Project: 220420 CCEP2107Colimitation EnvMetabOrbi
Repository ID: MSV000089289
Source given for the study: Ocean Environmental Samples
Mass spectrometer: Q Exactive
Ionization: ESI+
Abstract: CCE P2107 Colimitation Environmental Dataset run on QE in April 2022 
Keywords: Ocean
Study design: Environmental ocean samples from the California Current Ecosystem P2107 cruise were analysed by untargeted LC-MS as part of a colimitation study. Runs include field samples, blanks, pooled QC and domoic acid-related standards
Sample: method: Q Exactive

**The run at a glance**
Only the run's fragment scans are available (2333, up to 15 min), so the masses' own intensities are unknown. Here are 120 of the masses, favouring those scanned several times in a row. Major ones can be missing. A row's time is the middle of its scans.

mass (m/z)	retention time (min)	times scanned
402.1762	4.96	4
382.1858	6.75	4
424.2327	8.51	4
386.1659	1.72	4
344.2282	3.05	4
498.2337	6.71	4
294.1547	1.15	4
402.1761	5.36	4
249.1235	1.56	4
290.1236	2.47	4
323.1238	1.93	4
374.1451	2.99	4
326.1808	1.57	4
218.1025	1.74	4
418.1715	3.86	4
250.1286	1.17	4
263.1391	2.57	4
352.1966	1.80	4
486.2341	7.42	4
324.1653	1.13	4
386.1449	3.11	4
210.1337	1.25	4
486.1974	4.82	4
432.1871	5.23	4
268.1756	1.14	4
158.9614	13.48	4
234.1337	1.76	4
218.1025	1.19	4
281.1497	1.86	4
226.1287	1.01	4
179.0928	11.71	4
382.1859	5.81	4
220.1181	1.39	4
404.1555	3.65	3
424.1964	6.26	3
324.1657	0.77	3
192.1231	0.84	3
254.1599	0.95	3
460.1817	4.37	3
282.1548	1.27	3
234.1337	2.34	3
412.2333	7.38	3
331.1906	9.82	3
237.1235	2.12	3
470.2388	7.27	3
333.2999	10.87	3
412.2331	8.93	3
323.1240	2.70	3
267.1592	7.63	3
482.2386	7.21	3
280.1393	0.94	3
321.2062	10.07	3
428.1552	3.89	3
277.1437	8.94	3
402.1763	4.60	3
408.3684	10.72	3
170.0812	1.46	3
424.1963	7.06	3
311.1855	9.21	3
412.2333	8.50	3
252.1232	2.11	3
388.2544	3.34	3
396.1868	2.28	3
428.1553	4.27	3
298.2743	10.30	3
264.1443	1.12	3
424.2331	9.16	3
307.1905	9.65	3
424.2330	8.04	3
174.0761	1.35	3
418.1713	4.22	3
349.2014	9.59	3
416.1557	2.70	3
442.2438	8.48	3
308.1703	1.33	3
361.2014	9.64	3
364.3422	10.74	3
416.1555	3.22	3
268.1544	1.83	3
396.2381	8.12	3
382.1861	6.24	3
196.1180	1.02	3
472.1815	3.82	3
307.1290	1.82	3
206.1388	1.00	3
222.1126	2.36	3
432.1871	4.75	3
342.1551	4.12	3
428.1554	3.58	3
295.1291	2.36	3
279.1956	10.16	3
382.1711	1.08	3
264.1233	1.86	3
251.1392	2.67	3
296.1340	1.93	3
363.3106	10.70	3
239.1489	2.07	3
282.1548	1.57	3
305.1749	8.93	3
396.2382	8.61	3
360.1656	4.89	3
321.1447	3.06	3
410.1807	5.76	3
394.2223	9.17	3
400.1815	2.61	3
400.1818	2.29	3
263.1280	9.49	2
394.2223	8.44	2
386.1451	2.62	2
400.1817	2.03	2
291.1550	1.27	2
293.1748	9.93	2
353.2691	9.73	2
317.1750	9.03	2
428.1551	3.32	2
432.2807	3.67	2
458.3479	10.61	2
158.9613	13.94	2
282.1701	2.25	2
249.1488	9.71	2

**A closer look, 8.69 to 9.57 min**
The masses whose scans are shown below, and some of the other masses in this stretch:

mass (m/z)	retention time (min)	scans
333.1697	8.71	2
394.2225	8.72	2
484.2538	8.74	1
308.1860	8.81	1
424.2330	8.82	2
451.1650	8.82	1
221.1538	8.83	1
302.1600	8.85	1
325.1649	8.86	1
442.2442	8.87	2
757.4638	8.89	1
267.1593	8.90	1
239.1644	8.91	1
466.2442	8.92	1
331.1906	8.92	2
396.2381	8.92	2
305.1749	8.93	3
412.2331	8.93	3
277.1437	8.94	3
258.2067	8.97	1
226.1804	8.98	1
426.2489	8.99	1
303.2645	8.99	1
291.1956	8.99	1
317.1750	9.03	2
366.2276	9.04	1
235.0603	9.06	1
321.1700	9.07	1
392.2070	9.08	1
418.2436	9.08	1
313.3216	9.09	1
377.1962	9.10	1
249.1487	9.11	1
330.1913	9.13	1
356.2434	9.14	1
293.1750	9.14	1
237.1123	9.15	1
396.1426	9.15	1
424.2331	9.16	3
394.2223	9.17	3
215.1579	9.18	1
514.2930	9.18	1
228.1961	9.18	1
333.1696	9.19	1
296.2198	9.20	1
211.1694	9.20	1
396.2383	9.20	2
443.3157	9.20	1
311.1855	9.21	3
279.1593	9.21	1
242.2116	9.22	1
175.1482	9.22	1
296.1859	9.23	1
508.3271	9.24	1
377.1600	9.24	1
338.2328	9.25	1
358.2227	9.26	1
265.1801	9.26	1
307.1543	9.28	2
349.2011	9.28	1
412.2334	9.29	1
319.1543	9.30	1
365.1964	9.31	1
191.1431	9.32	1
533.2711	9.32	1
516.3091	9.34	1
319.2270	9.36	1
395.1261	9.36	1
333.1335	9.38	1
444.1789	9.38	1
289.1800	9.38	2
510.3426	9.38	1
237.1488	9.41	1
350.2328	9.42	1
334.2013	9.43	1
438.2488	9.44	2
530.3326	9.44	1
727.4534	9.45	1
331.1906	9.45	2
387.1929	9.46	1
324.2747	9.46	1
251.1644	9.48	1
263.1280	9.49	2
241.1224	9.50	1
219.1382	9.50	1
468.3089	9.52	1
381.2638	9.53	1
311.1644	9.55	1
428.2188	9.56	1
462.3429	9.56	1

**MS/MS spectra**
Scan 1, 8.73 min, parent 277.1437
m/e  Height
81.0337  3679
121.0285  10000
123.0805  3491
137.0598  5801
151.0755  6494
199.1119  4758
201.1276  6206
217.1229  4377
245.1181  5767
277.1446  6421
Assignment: Ion formula C16H21O4+; adduct and structure open.
Peak formulas, by exact mass: 81.0337: C5H5O+ (loss of C11H16O3); 121.0285: C7H5O2+ (loss of C9H16O2); 123.0805: C8H11O+ (loss of C8H10O3); 137.0598: C8H9O2+ (loss of C8H12O2); 151.0755: C9H11O2+ (loss of C7H10O2); 199.1119: C14H15O+ (loss of C2H6O3); 201.1276: C14H17O+ (loss of C2H4O3); 217.1229: C14H17O2+ (loss of C2H4O2); 245.1181: C15H17O3+ (loss of CH4O); 277.1446: precursor

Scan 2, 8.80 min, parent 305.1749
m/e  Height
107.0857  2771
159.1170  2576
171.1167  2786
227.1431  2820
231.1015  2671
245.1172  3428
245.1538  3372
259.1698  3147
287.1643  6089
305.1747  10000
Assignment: Ion formula C18H25O4+; adduct and structure open.
Peak formulas, by exact mass: 107.0857: C8H11+ (loss of C10H14O4); 159.1170: C12H15+ (loss of C6H10O4); 171.1167: C13H15+ (loss of C5H10O4); 227.1431: C16H19O+ (loss of C2H6O3); 231.1015: C14H15O3+ (loss of C4H10O); 245.1172: C15H17O3+ (loss of C3H8O); 245.1538: C16H21O2+ (loss of C2H4O2); 259.1698: C17H23O2+ (loss of CH2O2); 287.1643: C18H23O3+ (loss of H2O); 305.1747: precursor

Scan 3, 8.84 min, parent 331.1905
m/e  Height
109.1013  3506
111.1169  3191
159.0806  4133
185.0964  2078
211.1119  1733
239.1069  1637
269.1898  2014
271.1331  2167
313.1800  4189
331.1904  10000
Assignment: Ion formula C20H27O4+; adduct and structure open.
Peak formulas, by exact mass: 109.1013: C8H13+; 111.1169: C8H15+; 159.0806: C11H11O+ (loss of C9H16O3); 185.0964: C13H13O+ (loss of C7H14O3); 211.1119: C15H15O+ (loss of C5H12O3); 269.1898: C19H25O+ (loss of CH2O3); 271.1331: C17H19O3+ (loss of C3H8O); 313.1800: C20H25O3+ (loss of H2O); 331.1904: precursor

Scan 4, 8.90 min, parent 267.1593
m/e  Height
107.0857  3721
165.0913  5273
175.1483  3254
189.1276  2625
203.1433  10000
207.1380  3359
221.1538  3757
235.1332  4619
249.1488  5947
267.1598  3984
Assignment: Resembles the [M+H]+ spectrum of Damsin (C=C1C(=O)OC2C1CCC(C)C1CCC(=O)C12C, m/z 249.1485); the precursor differs by +H2O. That gives C15H23O4+. Treat the relationship as a lead only.
Peak formulas, by exact mass: 107.0857: C8H11+ (loss of C7H12O4); 165.0913: C10H13O2+ (loss of C5H10O2); 175.1483: C13H19+ (loss of C2H4O4); 189.1276: C13H17O+ (loss of C2H6O3); 203.1433: C14H19O+ (loss of CH2O2 + H2O); 207.1380: C13H19O2+ (loss of C2H4O2); 221.1538: C14H21O2+ (loss of CH2O2); 249.1488: C15H21O3+ (loss of H2O); 267.1598: precursor

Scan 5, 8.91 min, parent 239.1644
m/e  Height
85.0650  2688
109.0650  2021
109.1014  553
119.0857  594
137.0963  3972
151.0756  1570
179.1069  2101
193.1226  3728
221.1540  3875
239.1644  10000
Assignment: C14H23O3+; most likely C14H22O3 as [M+H]+. No structure assigned.
Peak formulas, by exact mass: 85.0650: C5H9O+ (loss of C9H14O2); 109.0650: C7H9O+ (loss of C7H14O2); 109.1014: C8H13+ (loss of C6H10O3); 119.0857: C9H11+ (loss of C5H12O3); 137.0963: C9H13O+ (loss of C5H10O2); 151.0756: C9H11O2+ (loss of C5H12O); 179.1069: C11H15O2+ (loss of C3H8O); 193.1226: C12H17O2+ (loss of C2H6O); 221.1540: C14H21O2+ (loss of H2O); 239.1644: precursor

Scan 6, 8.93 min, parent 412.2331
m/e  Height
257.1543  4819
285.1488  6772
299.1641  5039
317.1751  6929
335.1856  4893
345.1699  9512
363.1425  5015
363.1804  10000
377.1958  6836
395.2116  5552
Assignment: C21H34NO7+; most likely C21H30O7 as [M+NH4]+. No structure assigned.
Peak formulas, by exact mass: 285.1488: C18H21O3+; 299.1641: C19H23O3+; 317.1751: C19H25O4+; 335.1856: C19H27O5+ (loss of C2H7NO2); 345.1699: C20H25O5+; 363.1804: C20H27O6+; 377.1958: C21H29O6+ (loss of H2O + NH3)

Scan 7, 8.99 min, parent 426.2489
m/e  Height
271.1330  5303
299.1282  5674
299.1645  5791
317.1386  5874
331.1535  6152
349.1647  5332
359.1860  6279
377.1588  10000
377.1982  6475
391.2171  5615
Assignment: C22H36NO7+; most likely C22H32O7 as [M+NH4]+. No structure assigned.
Peak formulas, by exact mass: 299.1645: C19H23O3+; 331.1535: C19H23O5+; 349.1647: C19H25O6+; 359.1860: C21H27O5+

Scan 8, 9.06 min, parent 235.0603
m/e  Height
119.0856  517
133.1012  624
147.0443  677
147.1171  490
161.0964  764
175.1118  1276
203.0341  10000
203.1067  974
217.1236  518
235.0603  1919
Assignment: C12H11O5+; most likely C12H10O5 as [M+H]+. No structure assigned.
Peak formulas, by exact mass: 119.0856: C9H11+ (loss of C3O5); 147.0443: C9H7O2+ (loss of C3H4O3); 203.0341: C11H7O4+ (loss of CH4O); 235.0603: precursor

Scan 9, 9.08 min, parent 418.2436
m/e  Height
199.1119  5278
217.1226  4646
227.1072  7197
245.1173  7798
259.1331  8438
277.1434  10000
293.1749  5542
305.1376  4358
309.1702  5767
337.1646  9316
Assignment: C20H36NO8+; most likely C20H32O8 as [M+NH4]+. No structure assigned.
Peak formulas, by exact mass: 199.1119: C14H15O+; 217.1226: C14H17O2+; 227.1072: C15H15O2+; 293.1749: C17H25O4+; 305.1376: C17H21O5+; 309.1702: C17H25O5+; 337.1646: C18H25O6+

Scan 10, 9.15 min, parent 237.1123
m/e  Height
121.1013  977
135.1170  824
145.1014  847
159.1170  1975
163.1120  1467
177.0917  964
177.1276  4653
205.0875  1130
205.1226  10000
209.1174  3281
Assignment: Ion formula C13H17O4+; adduct and structure open.
Peak formulas, by exact mass: 121.1013: C9H13+ (loss of C4H4O4); 135.1170: C10H15+ (loss of C3H2O4); 145.1014: C11H13+ (loss of C2H4O4); 159.1170: C12H15+ (loss of CH2O4); 163.1120: C11H15O+ (loss of C2H2O3); 177.0917: C11H13O2+ (loss of C2H4O2); 209.1174: C12H17O3+ (loss of CO)

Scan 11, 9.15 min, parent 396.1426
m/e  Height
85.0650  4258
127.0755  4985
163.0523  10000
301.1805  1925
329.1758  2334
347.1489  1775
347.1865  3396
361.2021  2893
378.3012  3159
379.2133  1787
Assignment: Small ions: 127.0755 C7H11O2+, 85.0650 C5H9O+.

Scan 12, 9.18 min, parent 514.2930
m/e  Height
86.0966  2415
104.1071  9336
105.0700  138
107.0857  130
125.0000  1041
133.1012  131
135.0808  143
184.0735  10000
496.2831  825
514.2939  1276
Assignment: Fragments are those of a lysophosphatidylcholine. Mass fits LPC 18:5, C26H44NO7P, as [M+H]+.
Peak formulas, by exact mass: 86.0966: C5H12N+; 104.1071: C5H14NO+; 125.0000: C2H6O4P+; 184.0735: C5H15NO4P+; 496.2831: C26H43NO6P+ (loss of H2O); 514.2939: precursor

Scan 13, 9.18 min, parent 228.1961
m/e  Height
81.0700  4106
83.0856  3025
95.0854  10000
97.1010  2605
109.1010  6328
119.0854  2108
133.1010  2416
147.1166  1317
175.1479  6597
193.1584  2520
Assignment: Ion formula C13H26NO2+; adduct and structure open. Class: Fatty Acyls.
Peak formulas, by exact mass: 81.0700: C6H9+ (loss of C7H17NO2); 83.0856: C6H11+ (loss of C7H15NO2); 95.0854: C7H11+ (loss of C6H15NO2); 97.1010: C7H13+ (loss of C6H13NO2); 109.1010: C8H13+ (loss of C5H13NO2); 119.0854: C9H11+; 133.1010: C10H13+; 147.1166: C11H15+; 175.1479: C13H19+ (loss of 2 H2O + NH3); 193.1584: C13H21O+ (loss of H2O + NH3)

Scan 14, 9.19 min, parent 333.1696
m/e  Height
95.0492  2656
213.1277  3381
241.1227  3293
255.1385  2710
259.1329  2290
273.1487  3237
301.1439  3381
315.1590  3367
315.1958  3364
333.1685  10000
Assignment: Ion formula C19H25O5+; adduct and structure open.
Peak formulas, by exact mass: 95.0492: C6H7O+; 213.1277: C15H17O+ (loss of C4H8O4); 241.1227: C16H17O2+ (loss of C3H8O3); 255.1385: C17H19O2+ (loss of C2H6O3); 259.1329: C16H19O3+ (loss of C3H6O2); 273.1487: C17H21O3+ (loss of C2H4O2); 301.1439: C18H21O4+ (loss of CH4O); 315.1590: C19H23O4+ (loss of H2O); 333.1685: precursor

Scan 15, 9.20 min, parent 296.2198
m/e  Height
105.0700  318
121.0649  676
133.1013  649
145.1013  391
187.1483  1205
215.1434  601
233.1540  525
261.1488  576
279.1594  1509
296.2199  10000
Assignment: Unassigned.

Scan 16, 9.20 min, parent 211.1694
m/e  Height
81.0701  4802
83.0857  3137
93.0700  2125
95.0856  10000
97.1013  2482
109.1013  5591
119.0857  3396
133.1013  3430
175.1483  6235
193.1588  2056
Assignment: Likely the lipid FA 13:1;O (C13H24O3, [M+H-H2O]+).
Peak formulas, by exact mass: 81.0701: C6H9+ (loss of C7H14O2); 83.0857: C6H11+ (loss of C7H12O2); 93.0700: C7H9+ (loss of C6H14O2); 95.0856: C7H11+ (loss of C6H12O2); 97.1013: C7H13+ (loss of C6H10O2); 109.1013: C8H13+ (loss of C5H10O2); 133.1013: C10H13+; 175.1483: C13H19+ (loss of 2 H2O); 193.1588: C13H21O+ (loss of H2O)

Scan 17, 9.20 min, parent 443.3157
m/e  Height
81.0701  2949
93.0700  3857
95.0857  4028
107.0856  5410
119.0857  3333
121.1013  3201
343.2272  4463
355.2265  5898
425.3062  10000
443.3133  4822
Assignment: Ion formula C28H43O4+; adduct and structure open.
Peak formulas, by exact mass: 81.0701: C6H9+; 93.0700: C7H9+; 95.0857: C7H11+; 107.0856: C8H11+; 119.0857: C9H11+; 121.1013: C9H13+; 343.2272: C22H31O3+ (loss of C6H12O); 355.2265: C23H31O3+ (loss of C5H12O); 425.3062: C28H41O3+ (loss of H2O); 443.3133: precursor

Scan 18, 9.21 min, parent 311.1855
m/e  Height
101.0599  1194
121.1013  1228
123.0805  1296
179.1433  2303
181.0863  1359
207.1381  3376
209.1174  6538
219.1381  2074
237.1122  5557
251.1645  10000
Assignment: Ion formula C17H27O5+; adduct and structure open.
Peak formulas, by exact mass: 101.0599: C5H9O2+; 121.1013: C9H13+ (loss of C8H14O5); 123.0805: C8H11O+ (loss of C9H16O4); 179.1433: C12H19O+ (loss of C5H8O4); 181.0863: C10H13O3+ (loss of C7H14O2); 207.1381: C13H19O2+ (loss of C4H8O3); 209.1174: C12H17O3+ (loss of C5H10O2); 219.1381: C14H19O2+ (loss of C3H8O3); 237.1122: C13H17O4+ (loss of C4H10O); 251.1645: C15H23O3+ (loss of C2H4O2)

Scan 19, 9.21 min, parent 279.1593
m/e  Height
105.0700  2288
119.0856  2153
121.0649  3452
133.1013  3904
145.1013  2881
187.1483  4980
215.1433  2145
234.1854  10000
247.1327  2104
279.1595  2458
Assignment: C16H23O4+; most likely C16H22O4 as [M+H]+. No structure assigned.
Peak formulas, by exact mass: 105.0700: C8H9+ (loss of C8H14O4); 119.0856: C9H11+ (loss of C7H12O4); 121.0649: C8H9O+ (loss of C8H14O3); 133.1013: C10H13+ (loss of C6H10O4); 145.1013: C11H13+ (loss of C5H10O4); 187.1483: C14H19+ (loss of C2H4O4); 215.1433: C15H19O+ (loss of CH2O2 + H2O); 247.1327: C15H19O3+ (loss of CH4O); 279.1595: precursor

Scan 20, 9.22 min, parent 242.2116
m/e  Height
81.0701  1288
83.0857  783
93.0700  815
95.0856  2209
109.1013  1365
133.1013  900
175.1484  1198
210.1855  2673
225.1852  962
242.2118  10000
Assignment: Ion formula C14H28NO2+; adduct and structure open.
Peak formulas, by exact mass: 81.0701: C6H9+ (loss of C8H19NO2); 83.0857: C6H11+ (loss of C8H17NO2); 93.0700: C7H9+; 95.0856: C7H11+ (loss of C7H17NO2); 109.1013: C8H13+ (loss of C6H15NO2); 133.1013: C10H13+; 175.1484: C13H19+; 210.1855: C13H24NO+ (loss of CH4O); 225.1852: C14H25O2+ (loss of NH3); 242.2118: precursor

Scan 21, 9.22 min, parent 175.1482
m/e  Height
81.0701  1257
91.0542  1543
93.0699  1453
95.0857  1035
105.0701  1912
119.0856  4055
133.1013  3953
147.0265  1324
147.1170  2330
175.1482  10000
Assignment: Ion formula C13H19+; adduct and structure open. Possibly formed in the source.
Peak formulas, by exact mass: 81.0701: C6H9+ (loss of C7H10); 91.0542: C7H7+ (loss of C6H12); 93.0699: C7H9+ (loss of C6H10); 95.0857: C7H11+ (loss of C6H8); 105.0701: C8H9+ (loss of C5H10); 119.0856: C9H11+ (loss of C4H8); 133.1013: C10H13+ (loss of C3H6); 147.1170: C11H15+ (loss of C2H4); 175.1482: precursor

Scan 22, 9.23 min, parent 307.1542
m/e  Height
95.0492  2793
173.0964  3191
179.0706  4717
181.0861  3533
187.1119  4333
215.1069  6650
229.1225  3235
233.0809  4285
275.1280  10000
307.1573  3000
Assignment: C17H23O5+; most likely C17H22O5 as [M+H]+. No structure assigned.
Peak formulas, by exact mass: 95.0492: C6H7O+; 173.0964: C12H13O+ (loss of C5H10O4); 179.0706: C10H11O3+ (loss of C7H12O2); 181.0861: C10H13O3+ (loss of C7H10O2); 187.1119: C13H15O+ (loss of C4H8O4); 215.1069: C14H15O2+ (loss of C3H8O3); 229.1225: C15H17O2+ (loss of C2H6O3); 233.0809: C13H13O4+ (loss of C4H10O); 275.1280: C16H19O4+ (loss of CH4O); 307.1573: precursor

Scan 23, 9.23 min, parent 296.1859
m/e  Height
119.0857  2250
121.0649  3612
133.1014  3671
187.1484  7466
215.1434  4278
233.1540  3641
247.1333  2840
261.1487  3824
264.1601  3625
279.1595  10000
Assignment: Comes out with scan 19, and together they fit one molecule, C16H22O4, as [M+H]+ there and [M+NH4]+ here. That would make the ion C16H26NO4+.
Peak formulas, by exact mass: 119.0857: C9H11+ (loss of C7H15NO4); 121.0649: C8H9O+ (loss of C8H17NO3); 133.1014: C10H13+ (loss of C6H13NO4); 187.1484: C14H19+ (loss of C2H7NO4); 215.1434: C15H19O+; 233.1540: C15H21O2+ (loss of CH5NO2); 247.1333: C15H19O3+; 261.1487: C16H21O3+ (loss of H2O + NH3); 264.1601: C15H22NO3+ (loss of CH4O); 279.1595: C16H23O4+ (loss of NH3)

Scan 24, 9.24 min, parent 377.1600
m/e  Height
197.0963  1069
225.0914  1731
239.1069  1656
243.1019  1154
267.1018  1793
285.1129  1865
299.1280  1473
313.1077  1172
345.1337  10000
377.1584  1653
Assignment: C20H25O7+; most likely C20H24O7 as [M+H]+. No structure assigned.
Peak formulas, by exact mass: 197.0963: C14H13O+ (loss of C6H12O6); 225.0914: C15H13O2+ (loss of C5H12O5); 239.1069: C16H15O2+ (loss of C4H10O5); 243.1019: C15H15O3+ (loss of C5H10O4); 267.1018: C17H15O3+; 285.1129: C17H17O4+ (loss of C3H8O3); 299.1280: C18H19O4+ (loss of C2H6O3); 313.1077: C18H17O5+; 345.1337: C19H21O6+ (loss of CH4O); 377.1584: precursor

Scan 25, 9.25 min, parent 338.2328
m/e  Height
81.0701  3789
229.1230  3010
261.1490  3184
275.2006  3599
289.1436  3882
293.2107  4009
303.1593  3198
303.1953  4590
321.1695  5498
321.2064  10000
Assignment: C19H32NO4+; most likely C19H28O4 as [M+NH4]+. No structure assigned.
Peak formulas, by exact mass: 81.0701: C6H9+; 261.1490: C16H21O3+; 275.2006: C18H27O2+ (loss of CH5NO2); 293.2107: C18H29O3+ (loss of CH3NO); 303.1953: C19H27O3+ (loss of H2O + NH3); 321.2064: C19H29O4+ (loss of NH3)

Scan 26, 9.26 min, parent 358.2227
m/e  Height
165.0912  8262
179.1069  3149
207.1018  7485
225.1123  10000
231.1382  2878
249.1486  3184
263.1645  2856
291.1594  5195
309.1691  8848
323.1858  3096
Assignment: C18H32NO6+; most likely C18H28O6 as [M+NH4]+. No structure assigned.
Peak formulas, by exact mass: 165.0912: C10H13O2+ (loss of C8H19NO4); 179.1069: C11H15O2+ (loss of C7H17NO4); 225.1123: C12H17O4+ (loss of C6H15NO2); 231.1382: C15H19O2+; 249.1486: C15H21O3+; 263.1645: C16H23O3+; 291.1594: C17H23O4+; 309.1691: C17H25O5+; 323.1858: C18H27O5+ (loss of H2O + NH3)

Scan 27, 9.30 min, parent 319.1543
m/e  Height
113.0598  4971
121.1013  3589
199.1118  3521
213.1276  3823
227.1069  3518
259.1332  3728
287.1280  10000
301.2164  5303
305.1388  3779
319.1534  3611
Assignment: Tentative composition C18H23O5+.
Peak formulas, by exact mass: 113.0598: C6H9O2+; 121.1013: C9H13+ (loss of C9H10O5); 199.1118: C14H15O+ (loss of C4H8O4); 213.1276: C15H17O+ (loss of C3H6O4); 227.1069: C15H15O2+ (loss of C3H8O3); 259.1332: C16H19O3+ (loss of C2H4O2); 287.1280: C17H19O4+ (loss of CH4O); 305.1388: C17H21O5+ (loss of CH2); 319.1534: precursor

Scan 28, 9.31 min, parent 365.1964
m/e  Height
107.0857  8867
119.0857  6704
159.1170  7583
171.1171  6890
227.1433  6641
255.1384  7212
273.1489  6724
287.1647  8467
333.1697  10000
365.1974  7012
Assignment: C20H29O6+; most likely C20H28O6 as [M+H]+. No structure assigned.
Peak formulas, by exact mass: 107.0857: C8H11+; 119.0857: C9H11+; 159.1170: C12H15+; 171.1171: C13H15+ (loss of C7H14O6); 227.1433: C16H19O+ (loss of C4H10O5); 255.1384: C17H19O2+; 273.1489: C17H21O3+ (loss of C3H8O3); 287.1647: C18H23O3+ (loss of C2H6O3); 333.1697: C19H25O5+ (loss of CH4O); 365.1974: precursor

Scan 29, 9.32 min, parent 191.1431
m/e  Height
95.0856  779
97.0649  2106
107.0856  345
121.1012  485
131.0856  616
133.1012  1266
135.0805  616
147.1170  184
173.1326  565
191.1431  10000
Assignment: Ion formula C13H19O+; adduct and structure open.
Peak formulas, by exact mass: 95.0856: C7H11+ (loss of C6H8O); 97.0649: C6H9O+ (loss of C7H10); 107.0856: C8H11+ (loss of C5H8O); 121.1012: C9H13+ (loss of C4H6O); 131.0856: C10H11+ (loss of C3H8O); 133.1012: C10H13+ (loss of C3H6O); 135.0805: C9H11O+ (loss of C4H8); 147.1170: C11H15+ (loss of C2H4O); 173.1326: C13H17+ (loss of H2O); 191.1431: precursor

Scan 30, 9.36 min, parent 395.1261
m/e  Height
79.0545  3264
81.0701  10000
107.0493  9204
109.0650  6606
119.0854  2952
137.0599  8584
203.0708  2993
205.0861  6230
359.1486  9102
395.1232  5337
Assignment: Mass differences fit HCl to 359.1486. Small ions: 137.0599 C8H9O2+, 119.0854 C9H11+, 109.0650 C7H9O+, 107.0493 C7H7O+, 81.0701 C6H9+, 79.0545 C6H7+. Formula candidates: C20H24ClO6+, score 0.17.

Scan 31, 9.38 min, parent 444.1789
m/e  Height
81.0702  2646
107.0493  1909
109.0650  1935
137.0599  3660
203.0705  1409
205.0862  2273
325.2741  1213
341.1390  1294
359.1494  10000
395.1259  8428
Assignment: Tentative composition C21H31ClNO7+.
Peak formulas, by exact mass: 81.0702: C6H9+; 107.0493: C7H7O+; 109.0650: C7H9O+; 137.0599: C8H9O2+; 203.0705: C12H11O3+; 205.0862: C12H13O3+; 341.1390: C17H24ClNO4+•; 359.1494: C17H26ClNO5+•; 395.1259: C20H24ClO6+

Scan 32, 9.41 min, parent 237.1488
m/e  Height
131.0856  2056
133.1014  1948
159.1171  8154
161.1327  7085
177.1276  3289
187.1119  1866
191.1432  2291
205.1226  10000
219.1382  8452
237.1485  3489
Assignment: C14H21O3+; most likely C14H20O3 as [M+H]+. No structure assigned.
Peak formulas, by exact mass: 131.0856: C10H11+ (loss of C4H10O3); 133.1014: C10H13+ (loss of C4H8O3); 159.1171: C12H15+ (loss of C2H6O3); 161.1327: C12H17+ (loss of C2H4O3); 177.1276: C12H17O+ (loss of C2H4O2); 187.1119: C13H15O+; 191.1432: C13H19O+ (loss of CH2O2); 205.1226: C13H17O2+ (loss of CH4O); 219.1382: C14H19O2+ (loss of H2O); 237.1485: precursor

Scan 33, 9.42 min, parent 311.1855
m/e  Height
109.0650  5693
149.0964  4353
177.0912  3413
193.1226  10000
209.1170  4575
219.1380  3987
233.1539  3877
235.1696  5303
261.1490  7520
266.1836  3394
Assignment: Ion formula C17H27O5+; adduct and structure open.
Peak formulas, by exact mass: 109.0650: C7H9O+; 149.0964: C10H13O+ (loss of C7H14O4); 177.0912: C11H13O2+ (loss of C6H14O3); 193.1226: C12H17O2+ (loss of C5H10O3); 209.1170: C12H17O3+ (loss of C5H10O2); 219.1380: C14H19O2+ (loss of C3H8O3); 233.1539: C15H21O2+ (loss of C2H6O3); 235.1696: C15H23O2+ (loss of C2H4O3); 261.1490: C16H21O3+

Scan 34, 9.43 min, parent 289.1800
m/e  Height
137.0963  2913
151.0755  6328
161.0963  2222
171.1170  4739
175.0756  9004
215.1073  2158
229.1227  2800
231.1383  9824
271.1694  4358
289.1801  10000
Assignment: Ion formula C18H25O3+; adduct and structure open.
Peak formulas, by exact mass: 137.0963: C9H13O+ (loss of C9H12O2); 151.0755: C9H11O2+ (loss of C9H14O); 161.0963: C11H13O+ (loss of C7H12O2); 171.1170: C13H15+ (loss of C5H10O3); 175.0756: C11H11O2+ (loss of C7H14O); 215.1073: C14H15O2+ (loss of C4H10O); 229.1227: C15H17O2+ (loss of C3H8O); 231.1383: C15H19O2+ (loss of C3H6O); 271.1694: C18H23O2+ (loss of H2O); 289.1801: precursor

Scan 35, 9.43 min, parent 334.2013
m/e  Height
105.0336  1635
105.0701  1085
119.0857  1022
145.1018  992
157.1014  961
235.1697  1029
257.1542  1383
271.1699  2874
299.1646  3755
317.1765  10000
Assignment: C19H28NO4+; most likely C19H24O4 as [M+NH4]+. No structure assigned.
Peak formulas, by exact mass: 105.0336: C7H5O+; 105.0701: C8H9+; 119.0857: C9H11+; 145.1018: C11H13+ (loss of C8H15NO4); 157.1014: C12H13+ (loss of C7H15NO4); 235.1697: C15H23O2+ (loss of C4H5NO2); 257.1542: C17H21O2+ (loss of C2H7NO2); 271.1699: C18H23O2+ (loss of CH5NO2); 299.1646: C19H23O3+ (loss of H2O + NH3)

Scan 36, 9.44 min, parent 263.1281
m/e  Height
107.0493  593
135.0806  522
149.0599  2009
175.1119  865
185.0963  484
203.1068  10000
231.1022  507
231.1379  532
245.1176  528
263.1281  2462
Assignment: Ion formula C15H19O4+; adduct and structure open.
Peak formulas, by exact mass: 107.0493: C7H7O+ (loss of C8H12O3); 135.0806: C9H11O+ (loss of C6H8O3); 149.0599: C9H9O2+ (loss of C6H10O2); 175.1119: C12H15O+ (loss of C3H4O3); 185.0963: C13H13O+ (loss of C2H6O3); 203.1068: C13H15O2+ (loss of C2H4O2); 231.1022: C14H15O3+ (loss of CH4O); 245.1176: C15H17O3+ (loss of H2O); 263.1281: precursor

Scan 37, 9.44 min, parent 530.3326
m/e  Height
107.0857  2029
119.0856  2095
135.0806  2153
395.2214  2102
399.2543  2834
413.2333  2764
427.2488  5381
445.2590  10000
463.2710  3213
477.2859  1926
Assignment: C27H48NO9+; most likely C27H44O9 as [M+NH4]+. No structure assigned.
Peak formulas, by exact mass: 107.0857: C8H11+; 119.0856: C9H11+; 135.0806: C9H11O+; 399.2543: C25H35O4+; 413.2333: C25H33O5+; 427.2488: C26H35O5+; 445.2590: C26H37O6+; 477.2859: C27H41O7+ (loss of 2 H2O + NH3)

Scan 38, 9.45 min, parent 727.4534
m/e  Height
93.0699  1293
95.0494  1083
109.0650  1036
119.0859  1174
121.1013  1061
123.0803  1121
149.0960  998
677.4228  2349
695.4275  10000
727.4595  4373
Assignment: Mass differences fit CH4O to 695.4275. Small ions: 149.0960 C10H13O+, 123.0803 C8H11O+, 121.1013 C9H13+, 119.0859 C9H11+, 109.0650 C7H9O+, 95.0494 C6H7O+, 93.0699 C7H9+. Formula candidates: C41H63N2O9+, score 0.15.

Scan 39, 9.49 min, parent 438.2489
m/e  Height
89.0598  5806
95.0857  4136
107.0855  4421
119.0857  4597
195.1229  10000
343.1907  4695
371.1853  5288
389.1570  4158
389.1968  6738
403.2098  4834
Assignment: C23H36NO7+; most likely C23H32O7 as [M+NH4]+. No structure assigned.
Peak formulas, by exact mass: 89.0598: C4H9O2+; 95.0857: C7H11+; 107.0855: C8H11+; 119.0857: C9H11+; 195.1229: C8H19O5+; 343.1907: C21H27O4+; 371.1853: C22H27O5+; 389.1968: C22H29O6+

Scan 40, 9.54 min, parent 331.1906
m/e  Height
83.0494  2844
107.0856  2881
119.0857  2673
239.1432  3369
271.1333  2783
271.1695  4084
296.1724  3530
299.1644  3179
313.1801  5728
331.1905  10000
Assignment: Ion formula C20H27O4+; adduct and structure open.
Peak formulas, by exact mass: 83.0494: C5H7O+; 107.0856: C8H11+; 119.0857: C9H11+; 239.1432: C17H19O+ (loss of C3H8O3); 271.1333: C17H19O3+ (loss of C3H8O); 271.1695: C18H23O2+ (loss of C2H4O2); 299.1644: C19H23O3+ (loss of CH4O); 313.1801: C20H25O3+ (loss of H2O); 331.1905: precursor

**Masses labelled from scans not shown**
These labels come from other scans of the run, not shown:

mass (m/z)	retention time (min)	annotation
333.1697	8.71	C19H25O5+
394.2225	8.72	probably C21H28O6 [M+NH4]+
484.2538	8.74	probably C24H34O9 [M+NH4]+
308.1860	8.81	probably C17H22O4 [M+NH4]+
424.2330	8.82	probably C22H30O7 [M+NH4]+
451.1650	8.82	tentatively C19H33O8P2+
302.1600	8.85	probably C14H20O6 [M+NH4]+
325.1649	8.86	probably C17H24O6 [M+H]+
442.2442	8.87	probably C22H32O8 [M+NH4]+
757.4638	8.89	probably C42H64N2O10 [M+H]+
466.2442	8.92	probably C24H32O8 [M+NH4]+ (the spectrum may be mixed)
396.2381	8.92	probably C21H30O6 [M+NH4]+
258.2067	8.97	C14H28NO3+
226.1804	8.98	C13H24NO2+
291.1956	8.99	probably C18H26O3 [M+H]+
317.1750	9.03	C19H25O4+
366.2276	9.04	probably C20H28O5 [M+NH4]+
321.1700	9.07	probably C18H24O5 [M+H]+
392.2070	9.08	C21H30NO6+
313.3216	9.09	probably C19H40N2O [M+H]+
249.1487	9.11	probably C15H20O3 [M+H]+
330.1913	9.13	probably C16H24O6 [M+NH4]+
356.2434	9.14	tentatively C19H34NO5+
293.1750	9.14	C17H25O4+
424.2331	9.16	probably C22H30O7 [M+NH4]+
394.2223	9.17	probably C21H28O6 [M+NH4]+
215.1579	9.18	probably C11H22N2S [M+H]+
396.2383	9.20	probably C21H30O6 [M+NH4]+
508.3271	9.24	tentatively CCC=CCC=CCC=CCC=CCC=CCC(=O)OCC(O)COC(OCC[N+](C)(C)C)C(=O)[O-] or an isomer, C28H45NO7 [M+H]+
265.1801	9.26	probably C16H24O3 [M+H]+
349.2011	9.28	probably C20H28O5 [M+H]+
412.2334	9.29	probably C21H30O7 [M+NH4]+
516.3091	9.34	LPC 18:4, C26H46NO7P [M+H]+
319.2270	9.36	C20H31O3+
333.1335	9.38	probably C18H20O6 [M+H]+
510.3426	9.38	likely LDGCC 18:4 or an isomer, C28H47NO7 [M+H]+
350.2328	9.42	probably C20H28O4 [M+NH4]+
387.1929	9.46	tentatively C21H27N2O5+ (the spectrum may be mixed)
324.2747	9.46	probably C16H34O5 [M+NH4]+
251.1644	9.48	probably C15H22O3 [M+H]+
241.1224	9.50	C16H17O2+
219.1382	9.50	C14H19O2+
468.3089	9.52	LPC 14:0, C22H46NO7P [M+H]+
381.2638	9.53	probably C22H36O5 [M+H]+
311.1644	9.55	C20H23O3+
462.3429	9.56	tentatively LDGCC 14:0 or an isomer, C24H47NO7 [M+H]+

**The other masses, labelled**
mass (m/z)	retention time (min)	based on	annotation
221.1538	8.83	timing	probably [M+H-H2O]+ of the molecule that gives 239.1644 (C14H22O3)
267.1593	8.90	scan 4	C15H23O4+
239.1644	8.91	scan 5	probably C14H22O3 [M+H]+
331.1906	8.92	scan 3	C20H27O4+
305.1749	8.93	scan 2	C18H25O4+
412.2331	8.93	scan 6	probably C21H30O7 [M+NH4]+
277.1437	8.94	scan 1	C16H21O4+
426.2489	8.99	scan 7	probably C22H32O7 [M+NH4]+
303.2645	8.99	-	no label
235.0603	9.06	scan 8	probably C12H10O5 [M+H]+
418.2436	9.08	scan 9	probably C20H32O8 [M+NH4]+
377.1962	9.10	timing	probably [M+H]+ of the molecule that gives 394.2223 (C21H28O6)
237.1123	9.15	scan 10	C13H17O4+
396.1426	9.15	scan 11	no label
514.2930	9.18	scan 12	LPC 18:5, C26H44NO7P [M+H]+
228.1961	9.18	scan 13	C13H26NO2+
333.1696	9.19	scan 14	C19H25O5+
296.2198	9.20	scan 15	no label
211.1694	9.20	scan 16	likely FA 13:1;O, C13H24O3 [M+H-H2O]+
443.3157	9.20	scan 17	C28H43O4+
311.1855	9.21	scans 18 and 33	C17H27O5+
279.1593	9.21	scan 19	probably C16H22O4 [M+H]+
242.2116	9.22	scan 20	C14H28NO2+
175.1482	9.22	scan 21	C13H19+
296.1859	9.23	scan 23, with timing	probably [M+NH4]+ of the molecule that gives 279.1593 (C16H22O4)
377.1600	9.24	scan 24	probably C20H24O7 [M+H]+
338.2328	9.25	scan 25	probably C19H28O4 [M+NH4]+
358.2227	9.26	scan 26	probably C18H28O6 [M+NH4]+
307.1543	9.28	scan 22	probably C17H22O5 [M+H]+
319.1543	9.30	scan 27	tentatively C18H23O5+
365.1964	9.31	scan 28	probably C20H28O6 [M+H]+
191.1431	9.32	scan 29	C13H19O+
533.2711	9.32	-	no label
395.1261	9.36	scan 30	no label
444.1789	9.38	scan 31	tentatively C21H31ClNO7+
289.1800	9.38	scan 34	C18H25O3+
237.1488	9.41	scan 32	probably C14H20O3 [M+H]+
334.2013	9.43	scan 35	probably C19H24O4 [M+NH4]+
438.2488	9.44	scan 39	probably C23H32O7 [M+NH4]+
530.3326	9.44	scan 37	probably C27H44O9 [M+NH4]+
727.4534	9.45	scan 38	no label
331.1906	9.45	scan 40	C20H27O4+
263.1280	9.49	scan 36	C15H19O4+
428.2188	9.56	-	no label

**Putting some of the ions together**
- At 8.91 min, 2 masses probably come from one molecule, C14H22O3: 239.1644 [M+H]+ and 221.1538 [M+H-H2O]+.
- At 9.17 min, 2 masses probably come from one molecule, C21H28O6: 394.2223 [M+NH4]+ and 377.1962 [M+H]+.
- At 9.21 min, 2 masses probably come from one molecule, C16H22O4: 279.1593 [M+H]+ and 296.1859 [M+NH4]+.